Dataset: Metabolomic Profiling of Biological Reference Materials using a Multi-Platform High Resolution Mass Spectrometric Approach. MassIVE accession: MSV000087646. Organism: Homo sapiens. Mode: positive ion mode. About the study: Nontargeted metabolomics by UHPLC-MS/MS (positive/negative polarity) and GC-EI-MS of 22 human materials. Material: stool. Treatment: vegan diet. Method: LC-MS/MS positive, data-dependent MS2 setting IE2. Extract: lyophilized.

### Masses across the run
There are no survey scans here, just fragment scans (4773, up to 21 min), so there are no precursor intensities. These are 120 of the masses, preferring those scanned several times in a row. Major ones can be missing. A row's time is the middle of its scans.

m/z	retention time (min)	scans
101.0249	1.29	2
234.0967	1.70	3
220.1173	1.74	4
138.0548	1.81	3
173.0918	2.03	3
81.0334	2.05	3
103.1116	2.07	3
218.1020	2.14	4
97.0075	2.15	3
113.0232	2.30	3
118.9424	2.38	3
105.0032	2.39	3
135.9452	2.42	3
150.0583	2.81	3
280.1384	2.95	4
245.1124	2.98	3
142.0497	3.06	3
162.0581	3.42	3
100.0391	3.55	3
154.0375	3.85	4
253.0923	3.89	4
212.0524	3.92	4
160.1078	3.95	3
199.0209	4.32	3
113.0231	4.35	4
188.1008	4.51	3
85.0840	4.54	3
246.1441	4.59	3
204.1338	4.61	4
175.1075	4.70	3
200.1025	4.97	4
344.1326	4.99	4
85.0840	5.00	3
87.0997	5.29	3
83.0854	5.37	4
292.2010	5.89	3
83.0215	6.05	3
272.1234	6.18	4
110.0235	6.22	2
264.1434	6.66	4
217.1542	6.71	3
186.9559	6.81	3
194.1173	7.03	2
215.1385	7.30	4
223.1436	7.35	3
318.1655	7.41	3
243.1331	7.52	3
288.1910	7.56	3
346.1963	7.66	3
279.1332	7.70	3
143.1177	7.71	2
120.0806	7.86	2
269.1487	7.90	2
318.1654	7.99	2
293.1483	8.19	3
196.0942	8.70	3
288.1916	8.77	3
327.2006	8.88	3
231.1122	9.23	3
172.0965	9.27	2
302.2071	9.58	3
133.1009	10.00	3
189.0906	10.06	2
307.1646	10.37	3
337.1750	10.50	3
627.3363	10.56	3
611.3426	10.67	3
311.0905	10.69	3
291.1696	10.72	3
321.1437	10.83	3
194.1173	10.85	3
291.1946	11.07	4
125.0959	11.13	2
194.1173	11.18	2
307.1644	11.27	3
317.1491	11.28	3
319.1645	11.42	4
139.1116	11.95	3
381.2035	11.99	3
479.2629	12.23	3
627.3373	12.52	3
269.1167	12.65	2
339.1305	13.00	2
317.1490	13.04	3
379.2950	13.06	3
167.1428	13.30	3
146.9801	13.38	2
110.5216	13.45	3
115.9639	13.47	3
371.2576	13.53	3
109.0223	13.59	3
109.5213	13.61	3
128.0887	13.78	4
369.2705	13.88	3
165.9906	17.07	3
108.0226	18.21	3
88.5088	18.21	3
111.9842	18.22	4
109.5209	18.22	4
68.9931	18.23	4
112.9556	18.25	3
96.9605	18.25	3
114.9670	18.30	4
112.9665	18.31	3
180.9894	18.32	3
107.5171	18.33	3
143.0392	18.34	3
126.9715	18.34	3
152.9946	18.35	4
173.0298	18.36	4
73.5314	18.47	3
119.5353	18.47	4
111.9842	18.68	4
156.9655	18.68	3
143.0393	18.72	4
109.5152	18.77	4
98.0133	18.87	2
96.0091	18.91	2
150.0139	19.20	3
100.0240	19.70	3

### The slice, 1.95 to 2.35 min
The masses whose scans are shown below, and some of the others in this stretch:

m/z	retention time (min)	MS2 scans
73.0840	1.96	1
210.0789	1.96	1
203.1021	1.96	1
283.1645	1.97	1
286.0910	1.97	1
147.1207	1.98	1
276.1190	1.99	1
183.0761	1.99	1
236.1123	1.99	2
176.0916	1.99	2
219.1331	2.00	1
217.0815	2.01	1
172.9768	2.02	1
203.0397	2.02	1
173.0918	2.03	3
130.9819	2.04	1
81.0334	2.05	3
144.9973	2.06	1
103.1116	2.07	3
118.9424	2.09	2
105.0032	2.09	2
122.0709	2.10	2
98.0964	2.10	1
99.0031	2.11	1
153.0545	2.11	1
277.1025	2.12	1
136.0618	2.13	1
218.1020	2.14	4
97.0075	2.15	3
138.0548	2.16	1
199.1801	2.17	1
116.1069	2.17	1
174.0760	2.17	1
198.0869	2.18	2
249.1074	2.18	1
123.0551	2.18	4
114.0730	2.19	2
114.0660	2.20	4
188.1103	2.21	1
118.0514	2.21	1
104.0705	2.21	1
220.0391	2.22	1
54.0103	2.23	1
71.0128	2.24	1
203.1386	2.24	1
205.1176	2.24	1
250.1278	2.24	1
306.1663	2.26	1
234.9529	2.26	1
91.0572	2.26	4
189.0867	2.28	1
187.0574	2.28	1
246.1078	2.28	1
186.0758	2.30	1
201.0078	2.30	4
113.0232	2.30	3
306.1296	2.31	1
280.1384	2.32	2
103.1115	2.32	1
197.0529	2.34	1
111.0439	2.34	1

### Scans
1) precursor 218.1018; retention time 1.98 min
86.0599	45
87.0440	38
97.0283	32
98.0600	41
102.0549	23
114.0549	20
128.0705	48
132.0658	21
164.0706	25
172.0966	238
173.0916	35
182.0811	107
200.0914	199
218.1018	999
Composition C9H16NO5+; not identified further. Confidence 1.00. Likely class: Carboxylic acids and derivatives.

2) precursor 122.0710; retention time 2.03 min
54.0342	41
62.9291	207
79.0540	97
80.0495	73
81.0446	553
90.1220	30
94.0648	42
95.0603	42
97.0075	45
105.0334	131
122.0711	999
Composition C6H8N3+; not identified further. Confidence 0.99.

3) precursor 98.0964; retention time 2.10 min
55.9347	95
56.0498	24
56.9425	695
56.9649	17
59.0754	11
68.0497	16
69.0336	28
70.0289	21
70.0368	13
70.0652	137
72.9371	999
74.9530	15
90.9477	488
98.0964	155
Precursor loses C2H4 to 70.0652. Composition C6H12N+; not identified further. Much of the strong signal is not assigned to this ion.

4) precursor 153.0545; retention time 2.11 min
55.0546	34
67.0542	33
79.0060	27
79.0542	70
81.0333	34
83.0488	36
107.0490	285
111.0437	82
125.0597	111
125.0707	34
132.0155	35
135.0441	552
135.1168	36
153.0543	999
Ion C8H9O3+, likely [M+H]+ of C8H8O3; structure open. Confidence 0.93.

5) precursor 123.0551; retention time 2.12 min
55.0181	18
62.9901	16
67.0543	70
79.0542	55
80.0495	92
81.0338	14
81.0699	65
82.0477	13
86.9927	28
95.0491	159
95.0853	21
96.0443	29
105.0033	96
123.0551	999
Precursor loses HCN to 96.0443, HNCO to 80.0495. Ion C6H7N2O+, likely [M+H]+ of C6H6N2O; structure open.

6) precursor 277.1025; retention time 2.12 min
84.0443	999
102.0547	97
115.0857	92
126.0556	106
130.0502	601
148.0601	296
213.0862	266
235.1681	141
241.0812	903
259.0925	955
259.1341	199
Ion C10H17N2O7+, likely [M+H]+ of C10H16N2O7; structure open. Confidence 0.92. Likely class: Carboxylic acids and derivatives.
Ranked candidates for C10H16N2O7 [M+H]+:
Glu-glu, NC(CCC(=O)O)C(=O)NC(CCC(=O)O)C(=O)O, p=19%
.gamma.-Glutamyl-L-glutamic Acid, NC(CCC(=O)NC(CCC(=O)O)C(=O)O)C(=O)O, p=4%
something else, p=77%

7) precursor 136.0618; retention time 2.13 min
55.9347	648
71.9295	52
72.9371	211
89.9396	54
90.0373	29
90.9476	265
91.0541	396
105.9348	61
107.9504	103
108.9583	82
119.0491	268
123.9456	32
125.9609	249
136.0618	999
Likely inorganic or metal-containing ion. Confidence 0.80.

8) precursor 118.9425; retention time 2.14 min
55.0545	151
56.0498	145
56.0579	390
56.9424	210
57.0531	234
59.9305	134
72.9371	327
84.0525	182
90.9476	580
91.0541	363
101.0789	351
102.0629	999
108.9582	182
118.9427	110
Likely iron adduct ion: FeCH3O3+. A better scan would help confirm this. Confidence 0.95.

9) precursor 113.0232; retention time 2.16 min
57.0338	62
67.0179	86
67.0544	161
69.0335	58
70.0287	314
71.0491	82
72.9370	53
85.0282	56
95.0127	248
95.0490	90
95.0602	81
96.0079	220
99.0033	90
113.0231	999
Precursor loses H2O to 95.0127, CO to 85.0282, CO2 to 69.0335, CH2O2 to 67.0179. Low-mass fragments fit 95.0127 C5H3O2+, 85.0282 C4H5O2+, 69.0335 C4H5O+, 67.0179 C4H3O+, 57.0338 C3H5O+.

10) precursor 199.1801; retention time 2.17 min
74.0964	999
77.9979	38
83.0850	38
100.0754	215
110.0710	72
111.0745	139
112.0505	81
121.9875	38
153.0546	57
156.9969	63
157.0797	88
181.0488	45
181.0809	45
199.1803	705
Ion C11H23N2O+, likely [M+H]+ of C11H22N2O; structure open. Confidence 0.91. Likely class: Organic carbonic acids and derivatives. A better scan would help confirm this.
Ranked candidates for C11H22N2O [M+H]+:
3-cyclohexyl-1,1-diethylurea, CCN(CC)C(=O)NC1CCCCC1, p=31%
3-(cyclopentylmethyl)-1,1-diethylurea, CCN(CC)C(=O)NCC1CCCC1, p=4%
something else, p=65%

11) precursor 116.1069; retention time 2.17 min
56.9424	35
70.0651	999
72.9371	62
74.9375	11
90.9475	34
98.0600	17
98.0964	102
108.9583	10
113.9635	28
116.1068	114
Composition C6H14NO+; not identified further. Confidence 1.00.

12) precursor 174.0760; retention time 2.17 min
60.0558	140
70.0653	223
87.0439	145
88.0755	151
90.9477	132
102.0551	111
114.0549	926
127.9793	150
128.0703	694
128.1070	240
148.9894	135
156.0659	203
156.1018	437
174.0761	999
Precursor loses H2O to 156.0659, CH2O2 to 128.0703, C2H4O2 to 114.0549, C3H2O3 to 88.0755. Ion C7H12NO4+, likely [M+H]+ of C7H11NO4; structure open. Confidence 0.88.

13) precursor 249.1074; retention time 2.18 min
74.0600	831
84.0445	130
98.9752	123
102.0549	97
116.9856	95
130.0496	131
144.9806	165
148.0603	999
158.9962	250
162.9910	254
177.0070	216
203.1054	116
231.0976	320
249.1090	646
Precursor loses H2O to 231.0976. Ion formula probably C9H17N2O6+. This ion alone may not settle the call. Confidence 0.90.

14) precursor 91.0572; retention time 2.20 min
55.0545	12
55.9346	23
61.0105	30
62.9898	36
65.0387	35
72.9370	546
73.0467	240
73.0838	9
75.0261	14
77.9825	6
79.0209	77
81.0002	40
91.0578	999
Precursor loses H2O to 73.0467.

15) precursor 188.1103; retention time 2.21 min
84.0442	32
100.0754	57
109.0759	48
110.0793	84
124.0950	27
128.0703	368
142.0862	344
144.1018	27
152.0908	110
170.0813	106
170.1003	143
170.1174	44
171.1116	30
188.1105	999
Precursor loses H2O to 170.1003. Low-mass fragments fit 100.0754 C5H10NO+, 84.0442 C4H6NO+.

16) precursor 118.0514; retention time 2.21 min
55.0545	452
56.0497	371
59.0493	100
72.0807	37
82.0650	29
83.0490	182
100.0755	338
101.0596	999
Low-mass fragments fit 59.0493 C3H7O+, 56.0497 C3H6N+, 55.0545 C4H7+.

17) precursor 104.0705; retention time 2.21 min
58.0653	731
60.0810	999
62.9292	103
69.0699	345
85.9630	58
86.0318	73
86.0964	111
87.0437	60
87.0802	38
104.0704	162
Precursor loses CO2 to 60.0810, CH2O2 to 58.0653. Ion C4H10NO2+, likely [M+H]+ of C4H9NO2; structure open. Confidence 0.71.

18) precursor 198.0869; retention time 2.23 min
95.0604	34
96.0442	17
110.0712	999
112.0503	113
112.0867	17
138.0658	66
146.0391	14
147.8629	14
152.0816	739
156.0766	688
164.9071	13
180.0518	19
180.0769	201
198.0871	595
C8H11N3O3, seen as [M+H]+. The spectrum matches N-Acetylhistidine, CC(=O)NC(Cc1cnc[nH]1)C(=O)O (MSI level 2). Isomers are not excluded. Class: Organic acids and derivatives > Carboxylic acids and derivatives.

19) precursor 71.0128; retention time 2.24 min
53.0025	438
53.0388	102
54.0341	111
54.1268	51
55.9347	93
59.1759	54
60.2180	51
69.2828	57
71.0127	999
Precursor loses H2O to 53.0025. Composition C3H3O2+; not identified further. This ion alone may not settle the call.

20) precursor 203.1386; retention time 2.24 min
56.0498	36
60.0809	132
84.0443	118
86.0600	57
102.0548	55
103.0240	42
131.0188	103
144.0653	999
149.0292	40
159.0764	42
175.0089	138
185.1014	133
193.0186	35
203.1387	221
Precursor loses C3H9N to 144.0653. Ion C9H19N2O3+, likely [M]+ of C9H19N2O3; structure open. Confidence 0.74.

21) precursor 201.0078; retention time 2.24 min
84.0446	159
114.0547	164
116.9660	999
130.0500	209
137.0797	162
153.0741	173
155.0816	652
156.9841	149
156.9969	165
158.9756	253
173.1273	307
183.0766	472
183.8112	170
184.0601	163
Low-mass fragments fit 84.0446 C4H6NO+. Commonly read as 84.0446 (glutamate or glutamine fragment), though other structures fit.

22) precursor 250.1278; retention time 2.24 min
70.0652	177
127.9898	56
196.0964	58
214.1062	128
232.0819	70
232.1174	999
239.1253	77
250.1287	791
Ion C10H20NO6+, likely [M+H]+ of C10H19NO6; structure open. Confidence 0.93.
Ranked candidates for C10H19NO6 [M+H]+:
O=C(O)CCCCNCC1(O)OCC(O)C1O, p=22%
O=C(O)CCCCNCC(=O)C(O)C(O)CO (in silico), p=7%
something else, p=71%

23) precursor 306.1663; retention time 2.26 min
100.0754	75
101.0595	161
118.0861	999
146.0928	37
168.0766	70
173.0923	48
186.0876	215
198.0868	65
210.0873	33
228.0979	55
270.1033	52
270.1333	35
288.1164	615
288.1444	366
Low-mass fragments fit 118.0861 C5H12NO2+, 101.0595 C5H9O2+, 100.0754 C5H10NO+.

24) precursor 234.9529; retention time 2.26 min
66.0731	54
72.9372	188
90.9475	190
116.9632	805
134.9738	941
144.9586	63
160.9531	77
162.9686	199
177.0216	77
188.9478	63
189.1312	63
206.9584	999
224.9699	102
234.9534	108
Likely inorganic or metal-containing ion. Confidence 0.80.

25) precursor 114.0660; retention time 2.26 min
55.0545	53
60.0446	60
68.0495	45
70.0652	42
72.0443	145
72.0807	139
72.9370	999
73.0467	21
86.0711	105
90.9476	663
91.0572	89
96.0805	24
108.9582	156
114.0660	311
Precursor loses CO to 86.0711. Composition C4H8N3O+; not identified further. A better scan would help confirm this. Much of the strong signal is not assigned to this ion.

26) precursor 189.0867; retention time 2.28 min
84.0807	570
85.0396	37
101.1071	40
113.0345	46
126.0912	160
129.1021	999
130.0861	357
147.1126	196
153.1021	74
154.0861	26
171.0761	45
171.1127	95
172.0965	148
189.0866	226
Composition C7H13N2O4+; not identified further. Confidence 0.94.

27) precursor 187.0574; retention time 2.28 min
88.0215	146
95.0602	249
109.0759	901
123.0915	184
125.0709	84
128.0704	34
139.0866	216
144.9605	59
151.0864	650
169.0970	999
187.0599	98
Low-mass fragments fit 95.0602 C5H7N2+.

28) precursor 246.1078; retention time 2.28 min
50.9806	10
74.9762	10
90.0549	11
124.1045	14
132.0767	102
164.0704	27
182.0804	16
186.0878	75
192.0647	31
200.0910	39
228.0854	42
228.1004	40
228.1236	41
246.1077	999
Precursor loses C2H4O2 to 186.0878. Composition C9H16N3O5+; not identified further. A better scan would help confirm this.

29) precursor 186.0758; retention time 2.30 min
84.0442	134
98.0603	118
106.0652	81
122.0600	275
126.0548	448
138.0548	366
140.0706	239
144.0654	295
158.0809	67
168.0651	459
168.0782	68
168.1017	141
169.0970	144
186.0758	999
Composition C8H12NO4+; not identified further. Confidence 1.00.

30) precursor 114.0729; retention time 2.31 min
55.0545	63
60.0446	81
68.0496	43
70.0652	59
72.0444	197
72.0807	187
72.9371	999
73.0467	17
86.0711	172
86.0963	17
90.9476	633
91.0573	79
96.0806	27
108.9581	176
Unknown.

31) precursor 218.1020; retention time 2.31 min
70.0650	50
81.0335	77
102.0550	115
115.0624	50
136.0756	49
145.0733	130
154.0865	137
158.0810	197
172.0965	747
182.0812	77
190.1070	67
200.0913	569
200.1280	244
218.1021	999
Precursor loses H2O to 200.0913, CH2O2 to 172.0965, C2H4O2 to 158.0810, CH2O2 + H2O to 154.0865. Ion C9H16NO5+, likely [M+H]+ of C9H15NO5; structure open. Confidence 0.71. Likely class: Carboxylic acids and derivatives.
Ranked candidates:
CC(C(=O)O)N1CC(O)C(O)C(O)C1CO as [M+H-H2O]+, p=7%
O=C(O)C1CCC(O)C2C(O)C(O)CN12 as [M+H]+, p=6%
something else, p=87%

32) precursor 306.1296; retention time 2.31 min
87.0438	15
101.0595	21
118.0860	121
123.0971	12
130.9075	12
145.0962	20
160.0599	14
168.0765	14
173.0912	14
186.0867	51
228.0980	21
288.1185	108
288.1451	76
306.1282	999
Precursor loses H2O to 288.1185. Ion C11H20N3O7+, likely [M+H]+ of C11H19N3O7; structure open. A better scan would help confirm this. Confidence 0.86.
Ranked candidates for C11H19N3O7 [M+H]+:
Thr-Glu-Gly, CC(O)C(N)C(=O)NC(CCC(=O)O)C(=O)NCC(=O)O, p=32%
something else, p=68%

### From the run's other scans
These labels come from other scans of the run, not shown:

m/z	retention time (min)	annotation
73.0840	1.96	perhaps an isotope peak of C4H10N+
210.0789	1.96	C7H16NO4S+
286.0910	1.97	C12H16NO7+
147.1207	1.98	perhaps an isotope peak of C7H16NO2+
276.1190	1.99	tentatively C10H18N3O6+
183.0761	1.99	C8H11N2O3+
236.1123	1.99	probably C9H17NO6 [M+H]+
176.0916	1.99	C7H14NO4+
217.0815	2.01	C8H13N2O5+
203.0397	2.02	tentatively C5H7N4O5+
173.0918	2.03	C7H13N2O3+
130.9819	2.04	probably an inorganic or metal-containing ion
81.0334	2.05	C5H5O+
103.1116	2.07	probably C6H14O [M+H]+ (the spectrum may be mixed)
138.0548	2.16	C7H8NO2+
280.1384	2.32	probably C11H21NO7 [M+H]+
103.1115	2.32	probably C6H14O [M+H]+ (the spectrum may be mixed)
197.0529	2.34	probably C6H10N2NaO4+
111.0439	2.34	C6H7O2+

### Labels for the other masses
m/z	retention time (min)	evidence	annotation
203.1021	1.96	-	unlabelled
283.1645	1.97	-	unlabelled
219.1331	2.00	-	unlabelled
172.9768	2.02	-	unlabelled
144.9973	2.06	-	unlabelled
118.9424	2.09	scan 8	probably an iron adduct ion
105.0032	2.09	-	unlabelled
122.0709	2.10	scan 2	C6H8N3+
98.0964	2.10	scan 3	probably C6H12N+ (the spectrum may be mixed)
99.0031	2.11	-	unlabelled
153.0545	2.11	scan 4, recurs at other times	probably C8H8O3 [M+H]+ (perhaps background, or a peak's tail)
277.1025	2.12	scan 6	probably C10H16N2O7 [M+H]+
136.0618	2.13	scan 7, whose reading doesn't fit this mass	unlabelled
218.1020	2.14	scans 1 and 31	probably C9H15NO5 [M+H]+
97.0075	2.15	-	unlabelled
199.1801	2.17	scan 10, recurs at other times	probably C11H22N2O [M+H]+ (perhaps background, or a peak's tail)
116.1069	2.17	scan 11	C6H14NO+
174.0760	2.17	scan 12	probably C7H11NO4 [M+H]+
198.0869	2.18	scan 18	putatively N-Acetylhistidine, C8H11N3O3 [M+H]+
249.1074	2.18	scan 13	tentatively C9H17N2O6+
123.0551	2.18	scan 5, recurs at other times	probably C6H6N2O [M+H]+ (perhaps background, or a peak's tail)
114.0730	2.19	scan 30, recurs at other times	unlabelled (perhaps background, or a peak's tail)
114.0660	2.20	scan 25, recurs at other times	probably C4H8N3O+ (the spectrum may be mixed) (perhaps background, or a peak's tail)
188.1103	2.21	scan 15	unlabelled
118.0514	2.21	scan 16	unlabelled
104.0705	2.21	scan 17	probably C4H9NO2 [M+H]+
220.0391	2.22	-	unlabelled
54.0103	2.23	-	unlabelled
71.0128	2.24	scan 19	probably C3H3O2+
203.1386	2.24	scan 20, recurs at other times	probably C9H19N2O3 [M]+ (perhaps background, or a peak's tail)
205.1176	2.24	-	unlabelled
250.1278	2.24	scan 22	probably C10H19NO6 [M+H]+
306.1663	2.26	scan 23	unlabelled
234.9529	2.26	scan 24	probably an inorganic or metal-containing ion
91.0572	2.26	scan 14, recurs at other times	unlabelled (perhaps background, or a peak's tail)
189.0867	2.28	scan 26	C7H13N2O4+
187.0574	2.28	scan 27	unlabelled
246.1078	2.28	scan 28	probably C9H16N3O5+
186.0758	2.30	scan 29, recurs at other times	C8H12NO4+ (perhaps background, or a peak's tail)
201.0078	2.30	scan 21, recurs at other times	unlabelled (perhaps background, or a peak's tail)
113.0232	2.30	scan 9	unlabelled
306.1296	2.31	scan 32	probably C11H19N3O7 [M+H]+